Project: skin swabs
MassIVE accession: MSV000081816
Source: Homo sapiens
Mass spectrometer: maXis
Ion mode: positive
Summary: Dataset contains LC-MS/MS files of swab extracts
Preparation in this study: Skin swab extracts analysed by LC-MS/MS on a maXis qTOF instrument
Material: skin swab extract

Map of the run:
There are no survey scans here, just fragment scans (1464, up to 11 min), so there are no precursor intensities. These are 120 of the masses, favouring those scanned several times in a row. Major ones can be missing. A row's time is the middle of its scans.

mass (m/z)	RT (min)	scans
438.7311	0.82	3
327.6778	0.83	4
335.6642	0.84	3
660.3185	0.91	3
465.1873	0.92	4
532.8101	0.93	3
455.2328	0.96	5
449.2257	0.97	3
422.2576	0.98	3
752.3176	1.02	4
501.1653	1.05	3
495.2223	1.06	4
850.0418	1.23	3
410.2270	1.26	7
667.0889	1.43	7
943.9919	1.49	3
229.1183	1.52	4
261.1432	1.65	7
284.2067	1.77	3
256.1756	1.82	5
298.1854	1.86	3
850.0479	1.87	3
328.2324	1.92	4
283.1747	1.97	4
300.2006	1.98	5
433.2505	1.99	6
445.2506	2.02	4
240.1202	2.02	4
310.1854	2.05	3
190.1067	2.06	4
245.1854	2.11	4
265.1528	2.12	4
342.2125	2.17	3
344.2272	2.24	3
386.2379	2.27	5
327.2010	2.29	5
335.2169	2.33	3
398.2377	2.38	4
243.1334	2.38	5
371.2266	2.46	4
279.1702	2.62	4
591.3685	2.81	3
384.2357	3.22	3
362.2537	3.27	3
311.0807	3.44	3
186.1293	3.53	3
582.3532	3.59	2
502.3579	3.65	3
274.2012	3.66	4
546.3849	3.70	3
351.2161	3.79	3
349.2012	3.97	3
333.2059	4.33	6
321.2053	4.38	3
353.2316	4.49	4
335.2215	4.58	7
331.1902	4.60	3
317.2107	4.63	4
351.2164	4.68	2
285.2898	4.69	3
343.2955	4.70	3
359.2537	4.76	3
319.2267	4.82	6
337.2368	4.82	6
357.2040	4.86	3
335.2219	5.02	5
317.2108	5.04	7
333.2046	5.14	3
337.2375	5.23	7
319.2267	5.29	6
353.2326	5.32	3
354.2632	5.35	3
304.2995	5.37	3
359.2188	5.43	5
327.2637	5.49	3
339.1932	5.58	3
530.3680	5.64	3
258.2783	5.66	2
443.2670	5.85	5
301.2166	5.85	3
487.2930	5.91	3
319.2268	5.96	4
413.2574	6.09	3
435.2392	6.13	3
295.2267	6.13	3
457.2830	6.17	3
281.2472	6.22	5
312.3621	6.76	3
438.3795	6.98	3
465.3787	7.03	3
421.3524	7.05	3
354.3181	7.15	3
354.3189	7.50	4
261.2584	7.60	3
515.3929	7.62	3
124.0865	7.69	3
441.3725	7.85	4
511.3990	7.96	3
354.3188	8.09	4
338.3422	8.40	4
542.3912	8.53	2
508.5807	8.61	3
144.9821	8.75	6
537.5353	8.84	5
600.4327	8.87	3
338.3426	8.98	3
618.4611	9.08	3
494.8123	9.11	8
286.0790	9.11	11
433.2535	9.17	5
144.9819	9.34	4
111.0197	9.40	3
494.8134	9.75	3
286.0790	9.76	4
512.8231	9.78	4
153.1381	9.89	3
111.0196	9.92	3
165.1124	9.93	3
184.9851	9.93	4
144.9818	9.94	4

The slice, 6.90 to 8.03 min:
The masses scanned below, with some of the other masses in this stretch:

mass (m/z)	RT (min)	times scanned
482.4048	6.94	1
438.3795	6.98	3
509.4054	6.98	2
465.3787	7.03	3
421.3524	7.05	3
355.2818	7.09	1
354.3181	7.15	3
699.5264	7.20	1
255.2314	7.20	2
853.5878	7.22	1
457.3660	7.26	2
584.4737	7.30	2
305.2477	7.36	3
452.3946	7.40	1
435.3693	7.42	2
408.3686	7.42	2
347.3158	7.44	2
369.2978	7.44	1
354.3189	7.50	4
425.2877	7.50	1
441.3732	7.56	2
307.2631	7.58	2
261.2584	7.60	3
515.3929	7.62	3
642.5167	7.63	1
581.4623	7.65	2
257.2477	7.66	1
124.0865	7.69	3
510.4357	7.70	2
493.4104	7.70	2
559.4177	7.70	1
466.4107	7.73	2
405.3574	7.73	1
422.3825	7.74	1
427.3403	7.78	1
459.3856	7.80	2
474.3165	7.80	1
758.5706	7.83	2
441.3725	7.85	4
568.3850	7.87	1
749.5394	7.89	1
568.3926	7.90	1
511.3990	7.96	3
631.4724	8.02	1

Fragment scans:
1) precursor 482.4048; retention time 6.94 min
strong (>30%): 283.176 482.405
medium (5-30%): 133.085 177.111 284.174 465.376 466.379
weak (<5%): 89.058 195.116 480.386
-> C25H56NO7+; most likely C25H52O7 as [M+NH4]+. No structure assigned. Class: Organooxygen compounds.
Peak formulas, by exact mass: 283.176 C12H27O7+; 465.376 C25H53O7+ loss of NH3; 482.405 precursor

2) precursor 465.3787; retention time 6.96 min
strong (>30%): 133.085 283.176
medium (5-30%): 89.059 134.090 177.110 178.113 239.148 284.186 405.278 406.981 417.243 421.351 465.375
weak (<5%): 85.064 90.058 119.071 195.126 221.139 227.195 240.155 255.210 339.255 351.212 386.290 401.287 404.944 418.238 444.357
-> C25H53O7+; most likely C25H52O7 as [M+H]+. No structure assigned.
Peak formulas, by exact mass: 85.064 C5H9O+; 119.071 C5H11O3+; 239.148 C10H23O6+; 283.176 C12H27O7+; 421.351 C23H49O6+ loss of C2H4O; 465.375 precursor
Candidates for C25H52O7 [M+H]+, with the chance of each: CCCCCCCCCCCCCOCCOCCOCCOCCOCCOCCO: 0.08; CCCCCCCCC(CCCC)OCCOCCOCCOCCOCCOCCO: 0.04; CCCCCCCC(CCCCC)OCCOCCOCCOCCOCCOCCO: 0.04; CCCCCCCCCCCC(C)OCCOCCOCCOCCOCCOCCO (in silico): 0.03; something else: 0.81

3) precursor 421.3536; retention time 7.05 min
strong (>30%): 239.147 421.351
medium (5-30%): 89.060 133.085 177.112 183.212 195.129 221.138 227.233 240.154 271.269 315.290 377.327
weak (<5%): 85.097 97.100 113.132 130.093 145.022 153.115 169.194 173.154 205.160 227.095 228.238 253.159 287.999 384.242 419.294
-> C23H49O6+; most likely C23H48O6 as [M+H]+. No structure assigned. Class: Organooxygen compounds.
Peak formulas, by exact mass: 97.100 C7H13+; 113.132 C8H17+; 169.194 C12H25+; 173.154 C10H21O2+; 183.212 C13H27+; 205.160 C14H21O+; 239.147 C10H23O6+; 315.290 C19H39O3+; 377.327 C21H45O5+ loss of C2H4O; 421.351 precursor
Candidates for C23H48O6 [M+H]+, with the chance of each: 2-[2-[2-[2-(2-tridecoxyethoxy)ethoxy]ethoxy]ethoxy]ethanol, CCCCCCCCCCCCCOCCOCCOCCOCCOCCO: 0.46; CC(C)CC(C)CC(C)CC(C)COCCOCCOCCOCCOCCO: 0.04; CC(C)CC(C)CCCC(C)CCOCCOCCOCCOCCOCCO: 0.03; something else: 0.47

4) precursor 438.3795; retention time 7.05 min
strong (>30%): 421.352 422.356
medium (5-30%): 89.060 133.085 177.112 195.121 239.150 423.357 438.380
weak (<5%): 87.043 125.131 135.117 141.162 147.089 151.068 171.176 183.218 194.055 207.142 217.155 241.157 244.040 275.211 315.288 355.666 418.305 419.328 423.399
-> Appears at about the same time as scan 3, and the two masses fit one molecule, C23H48O6, as [M+H]+ there and [M+NH4]+ here. That would make the ion C23H52NO6+.
Peak formulas, by exact mass: 195.121 C8H19O5+; 239.150 C10H23O6+; 421.352 C23H49O6+ loss of NH3; 438.380 precursor
Candidates for C23H48O6 [M+NH4]+, with the chance of each: 2-[2-[2-[2-(2-tridecoxyethoxy)ethoxy]ethoxy]ethoxy]ethanol, CCCCCCCCCCCCCOCCOCCOCCOCCOCCO: 0.37; CCCCCCCCCCC(C)COCCOCCOCCOCCOCCO (in silico): 0.03; something else: 0.60

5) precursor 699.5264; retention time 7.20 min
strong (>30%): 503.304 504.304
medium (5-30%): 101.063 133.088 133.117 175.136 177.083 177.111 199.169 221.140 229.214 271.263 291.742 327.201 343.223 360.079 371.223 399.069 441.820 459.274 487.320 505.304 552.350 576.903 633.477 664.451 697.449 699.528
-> Ion formula probably C36H75O12+. This ion alone may not settle the call.
Peak formulas, by exact mass: 133.088 C6H13O3+; 177.111 C8H17O4+; 199.169 C12H23O2+; 221.140 C10H21O5+; 229.214 C14H29O2+; 271.263 C17H35O2+; 327.201 C14H31O8+; 343.223 C22H31O3+; 503.304 C22H47O12+; 699.528 precursor

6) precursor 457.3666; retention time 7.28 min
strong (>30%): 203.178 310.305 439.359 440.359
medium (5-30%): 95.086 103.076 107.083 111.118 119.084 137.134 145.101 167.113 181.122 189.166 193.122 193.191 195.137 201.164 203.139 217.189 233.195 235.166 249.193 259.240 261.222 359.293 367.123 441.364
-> Composition C30H49O3+; not identified further.
Peak formulas, by exact mass: 95.086 C7H11+; 103.076 C5H11O2+; 111.118 C8H15+; 119.084 C9H11+; 137.134 C10H17+; 145.101 C11H13+; 181.122 C11H17O2+; 189.166 C14H21+; 193.122 C12H17O2+; 195.137 C12H19O2+; 201.164 C15H21+; 203.178 C15H23+; 259.240 C19H31+; 261.222 C18H29O+; 359.293 C24H39O2+ loss of C6H10O; 439.359 C30H47O2+ loss of H2O
Candidates for C30H48O3 [M+H]+, with the chance of each: Isomangiferolic acid, CC(=CCCC(C)C1CCC2(C)C3CCC4C(C)(C)C(O)CCC45CC35CCC12C)C(=O)O: 0.09; C=C(C)C1CCC2(C)C(CCC3C4C5OCC4(CCC5(C)C)CCC32C)C1(C)CCC(=O)O: 0.05; something else: 0.86

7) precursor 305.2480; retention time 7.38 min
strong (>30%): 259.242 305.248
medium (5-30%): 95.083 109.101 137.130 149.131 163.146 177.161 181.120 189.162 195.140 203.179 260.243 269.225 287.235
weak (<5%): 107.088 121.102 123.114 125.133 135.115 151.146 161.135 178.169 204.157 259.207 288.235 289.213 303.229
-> C20H33O2+; most likely C20H32O2 as [M+H]+. No structure assigned.
Peak formulas, by exact mass: 109.101 C8H13+; 121.102 C9H13+; 149.131 C11H17+; 163.146 C12H19+; 181.120 C11H17O2+; 189.162 C14H21+; 195.140 C12H19O2+; 203.179 C15H23+; 259.242 C19H31+ loss of CH2O2; 269.225 C20H29+ loss of 2 H2O; 287.235 C20H31O+ loss of H2O; 289.213 C19H29O2+ loss of CH4; 305.248 precursor
Candidates for C20H32O2 [M+H]+, with the chance of each: 8-Abietenic acid, CC(C)C1CCC2=C(CCC3C(C)(C(=O)O)CCCC23C)C1: 0.23; Dihydroisopimaric acid, CCC1(C)CCC2C(=CCC3C(C)(C(=O)O)CCCC23C)C1: 0.07; something else: 0.70

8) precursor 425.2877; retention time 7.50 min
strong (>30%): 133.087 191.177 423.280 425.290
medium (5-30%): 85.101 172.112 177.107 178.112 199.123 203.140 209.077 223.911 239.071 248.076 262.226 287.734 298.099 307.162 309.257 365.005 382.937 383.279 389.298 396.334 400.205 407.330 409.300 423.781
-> Ion formula probably C22H42NaO6+. This ion alone may not settle the call.

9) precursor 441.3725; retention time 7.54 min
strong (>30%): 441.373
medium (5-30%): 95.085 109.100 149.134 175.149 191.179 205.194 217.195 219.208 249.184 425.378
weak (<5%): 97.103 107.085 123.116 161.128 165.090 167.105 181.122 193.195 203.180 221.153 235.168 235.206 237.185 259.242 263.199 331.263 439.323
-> Composition C30H49O2+; not identified further.
Peak formulas, by exact mass: 95.085 C7H11+; 107.085 C8H11+; 109.100 C8H13+; 123.116 C9H15+; 149.134 C11H17+; 165.090 C10H13O2+; 167.105 C10H15O2+; 175.149 C13H19+; 181.122 C11H17O2+; 191.179 C14H23+; 193.195 C14H25+; 203.180 C15H23+; 205.194 C15H25+; 217.195 C16H25+; 219.208 C16H27+; 221.153 C14H21O2+; 235.168 C15H23O2+; 235.206 C16H27O+; 237.185 C15H25O2+; 249.184 C16H25O2+; 259.242 C19H31+; 263.199 C17H27O2+; 331.263 C22H35O2+; 441.373 precursor
Candidates for C30H48O2 [M+H]+, with the chance of each: Roburic acid, C=C(C)C1CCC2(C)C(CC=C3C4C(C)C(C)CCC4(C)CCC32C)C1(C)CCC(=O)O: 0.18; something else: 0.82

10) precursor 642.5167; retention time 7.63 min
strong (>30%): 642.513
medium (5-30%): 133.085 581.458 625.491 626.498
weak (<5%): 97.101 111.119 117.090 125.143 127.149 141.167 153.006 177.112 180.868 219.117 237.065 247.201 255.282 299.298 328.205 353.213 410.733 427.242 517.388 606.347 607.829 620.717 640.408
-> Precursor loses NH3 to 625.491. By mass alone: 127.149 C9H19+, 97.101 C7H13+. Tentative formulas, best first: C39H68N3O4+ 0.17.

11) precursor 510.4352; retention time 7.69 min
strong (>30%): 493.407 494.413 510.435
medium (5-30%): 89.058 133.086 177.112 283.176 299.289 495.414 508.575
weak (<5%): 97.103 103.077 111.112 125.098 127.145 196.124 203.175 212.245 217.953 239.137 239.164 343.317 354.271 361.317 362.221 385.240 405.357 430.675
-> Tentatively CCCCCCCCCCCCCCCOCCOCCOCCOCCOCCOCCO or a related isomer (C27H56O7, [M+NH4]+). Class: Organooxygen compounds.
Peak formulas, by exact mass: 283.176 C12H27O7+; 493.407 C27H57O7+ loss of NH3; 510.435 precursor

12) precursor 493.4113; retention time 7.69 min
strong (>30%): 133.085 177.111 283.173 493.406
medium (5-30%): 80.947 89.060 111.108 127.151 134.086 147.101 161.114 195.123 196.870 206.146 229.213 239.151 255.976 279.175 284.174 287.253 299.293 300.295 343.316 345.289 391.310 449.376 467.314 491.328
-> Appears at about the same time as scan 11, and the two masses fit one molecule, C27H56O7, as [M+NH4]+ there and [M+H]+ here. The ion is then C27H57O7+.
Peak formulas, by exact mass: 147.101 C7H15O3+; 195.123 C8H19O5+; 239.151 C10H23O6+; 283.173 C12H27O7+; 299.293 C19H39O2+; 493.406 precursor
Candidates for C27H56O7 [M+H]+, with the chance of each: CCCCCCCCCCCCCCCOCCOCCOCCOCCOCCOCCO: 0.45; CC(C)CCCC(C)CCCC(C)CCOCCOCCOCCOCCOCCOCCO: 0.04; something else: 0.51

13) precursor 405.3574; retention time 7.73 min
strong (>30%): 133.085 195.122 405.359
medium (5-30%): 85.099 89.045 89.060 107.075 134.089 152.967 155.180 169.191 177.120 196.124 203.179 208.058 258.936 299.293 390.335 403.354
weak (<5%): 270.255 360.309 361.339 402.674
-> C23H49O5+; most likely C23H48O5 as [M+H]+. No structure assigned.
Peak formulas, by exact mass: 155.180 C11H23+; 195.122 C8H19O5+; 203.179 C15H23+; 299.293 C19H39O2+; 405.359 precursor
Candidates for C23H48O5 [M+H]+, with the chance of each: 2-[2-[2-(2-pentadecoxyethoxy)ethoxy]ethoxy]ethanol, CCCCCCCCCCCCCCCOCCOCCOCCOCCO: 0.45; 1-[2-[2-[2-(2-pentoxyethoxy)ethoxy]ethoxy]ethoxy]decane, CCCCCCCCCCOCCOCCOCCOCCOCCCCC: 0.04; 2-[2-[2-(4-tridecoxybutoxy)ethoxy]ethoxy]ethanol, CCCCCCCCCCCCCOCCCCOCCOCCOCCO: 0.03; something else: 0.48

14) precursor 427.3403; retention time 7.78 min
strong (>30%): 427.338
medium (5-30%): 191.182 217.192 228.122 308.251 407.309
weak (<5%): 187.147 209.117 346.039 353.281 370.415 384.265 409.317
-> Appears at about the same time as scan 13, and the two masses fit one molecule, C23H48O5, as [M+H]+ there and [M+Na]+ here. The ion is then C23H48NaO5+.

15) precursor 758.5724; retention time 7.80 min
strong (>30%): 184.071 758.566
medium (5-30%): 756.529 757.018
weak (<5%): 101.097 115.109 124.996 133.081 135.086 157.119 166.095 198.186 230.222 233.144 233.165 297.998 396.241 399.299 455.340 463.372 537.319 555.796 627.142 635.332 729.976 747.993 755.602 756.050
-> [M+H]+ of PC 34:2, C42H80NO8P (rule-based lipid annotation).
Peak formulas, by exact mass: 101.097 C6H13O+; 184.071 C5H15NO4P+; 758.566 precursor

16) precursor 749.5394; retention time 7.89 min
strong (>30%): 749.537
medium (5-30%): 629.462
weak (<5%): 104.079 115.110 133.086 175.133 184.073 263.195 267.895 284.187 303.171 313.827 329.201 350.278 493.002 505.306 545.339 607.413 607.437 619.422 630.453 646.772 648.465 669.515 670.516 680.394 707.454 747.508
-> Ion formula probably C38H78NaO12+. This ion alone may not settle the call.

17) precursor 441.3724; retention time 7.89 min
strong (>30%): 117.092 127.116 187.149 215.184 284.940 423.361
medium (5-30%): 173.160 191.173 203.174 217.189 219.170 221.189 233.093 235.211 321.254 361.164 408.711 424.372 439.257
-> Composition C30H49O2+; not identified further.

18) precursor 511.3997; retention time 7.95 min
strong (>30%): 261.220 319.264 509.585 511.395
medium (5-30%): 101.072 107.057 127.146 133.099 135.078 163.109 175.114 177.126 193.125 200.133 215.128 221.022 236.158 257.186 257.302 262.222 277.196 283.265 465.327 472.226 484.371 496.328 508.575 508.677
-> By mass alone: 127.146 C9H19+, 101.072 C4H9N2O+.

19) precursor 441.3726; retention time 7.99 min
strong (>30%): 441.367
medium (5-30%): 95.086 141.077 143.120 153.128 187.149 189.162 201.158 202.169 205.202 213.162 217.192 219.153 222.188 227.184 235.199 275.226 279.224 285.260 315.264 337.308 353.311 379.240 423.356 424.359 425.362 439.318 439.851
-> Ion formula probably C30H49O2+.

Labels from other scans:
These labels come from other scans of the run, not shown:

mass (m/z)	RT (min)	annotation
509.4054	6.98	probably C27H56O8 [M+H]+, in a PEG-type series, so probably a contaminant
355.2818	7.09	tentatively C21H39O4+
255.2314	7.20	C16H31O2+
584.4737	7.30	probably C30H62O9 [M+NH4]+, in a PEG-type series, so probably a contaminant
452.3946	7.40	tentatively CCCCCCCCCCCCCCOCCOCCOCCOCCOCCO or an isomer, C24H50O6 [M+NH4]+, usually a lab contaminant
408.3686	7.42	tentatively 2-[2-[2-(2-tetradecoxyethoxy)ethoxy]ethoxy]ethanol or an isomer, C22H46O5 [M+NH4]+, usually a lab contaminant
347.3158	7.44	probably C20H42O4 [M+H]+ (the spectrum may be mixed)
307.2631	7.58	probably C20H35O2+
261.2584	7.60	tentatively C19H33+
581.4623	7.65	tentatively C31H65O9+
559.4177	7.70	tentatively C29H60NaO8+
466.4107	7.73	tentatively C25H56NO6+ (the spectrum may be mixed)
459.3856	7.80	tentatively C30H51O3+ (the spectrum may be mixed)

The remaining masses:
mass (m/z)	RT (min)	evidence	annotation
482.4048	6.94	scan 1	probably C25H52O7 [M+NH4]+
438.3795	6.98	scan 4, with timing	probably [M+NH4]+ of the molecule that gives 421.3524 (C23H48O6), in a PEG-type series, so probably a contaminant
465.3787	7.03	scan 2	probably C25H52O7 [M+H]+, in a PEG-type series, so probably a contaminant
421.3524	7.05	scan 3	probably C23H48O6 [M+H]+, in a PEG-type series, so probably a contaminant
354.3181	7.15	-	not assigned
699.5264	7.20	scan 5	tentatively C36H75O12+
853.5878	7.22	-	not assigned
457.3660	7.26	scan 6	C30H49O3+
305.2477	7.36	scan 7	probably C20H32O2 [M+H]+
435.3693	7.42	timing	probably [M+H]+ of the molecule that gives 452.3946 (tentatively CCCCCCCCCCCCCCOCCOCCOCCOCCOCCO or an isomer), usually a lab contaminant
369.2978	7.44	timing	probably [M+Na]+ of the molecule that gives 347.3158 (C20H42O4)
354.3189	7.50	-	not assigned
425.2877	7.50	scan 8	tentatively C22H42NaO6+
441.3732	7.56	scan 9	C30H49O2+
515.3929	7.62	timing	probably [M+Na]+ of the molecule that gives 510.4357 (tentatively CCCCCCCCCCCCCCCOCCOCCOCCOCCOCCOCCO or an isomer), usually a lab contaminant
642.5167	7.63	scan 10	not assigned
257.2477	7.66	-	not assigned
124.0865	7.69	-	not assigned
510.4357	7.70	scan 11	tentatively CCCCCCCCCCCCCCCOCCOCCOCCOCCOCCOCCO or an isomer, C27H56O7 [M+NH4]+, usually a lab contaminant
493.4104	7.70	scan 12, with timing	probably [M+H]+ of the molecule that gives 510.4357 (tentatively CCCCCCCCCCCCCCCOCCOCCOCCOCCOCCOCCO or an isomer), usually a lab contaminant
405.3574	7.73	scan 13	probably C23H48O5 [M+H]+
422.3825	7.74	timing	probably [M+NH4]+ of the molecule that gives 405.3574 (C23H48O5)
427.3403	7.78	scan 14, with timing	probably [M+Na]+ of the molecule that gives 405.3574 (C23H48O5)
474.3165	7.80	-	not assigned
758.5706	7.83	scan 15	PC 34:2, C42H80NO8P [M+H]+
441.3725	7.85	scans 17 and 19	probably C30H49O2+
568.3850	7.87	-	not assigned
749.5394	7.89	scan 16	tentatively C38H78NaO12+
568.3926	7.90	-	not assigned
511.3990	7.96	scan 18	not assigned
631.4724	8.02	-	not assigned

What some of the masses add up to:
- At 7.05 min, 2 masses probably come from one molecule, C23H48O6, in a PEG-type series, so probably a contaminant: 421.3524 [M+H]+ and 438.3795 [M+NH4]+.
- At 7.40 min, 2 masses probably come from one molecule, tentatively CCCCCCCCCCCCCCOCCOCCOCCOCCOCCO or an isomer (C24H50O6), usually a lab contaminant: 452.3946 [M+NH4]+ and 435.3693 [M+H]+.
- At 7.44 min, 2 masses probably come from one molecule, C20H42O4: 347.3158 [M+H]+ and 369.2978 [M+Na]+.
- At 7.70 min, 3 masses probably come from one molecule, tentatively CCCCCCCCCCCCCCCOCCOCCOCCOCCOCCOCCO or an isomer (C27H56O7), usually a lab contaminant: 510.4357 [M+NH4]+, 493.4104 [M+H]+ and 515.3929 [M+Na]+.
- At 7.73 min, 3 masses probably come from one molecule, C23H48O5: 405.3574 [M+H]+, 427.3403 [M+Na]+ and 422.3825 [M+NH4]+.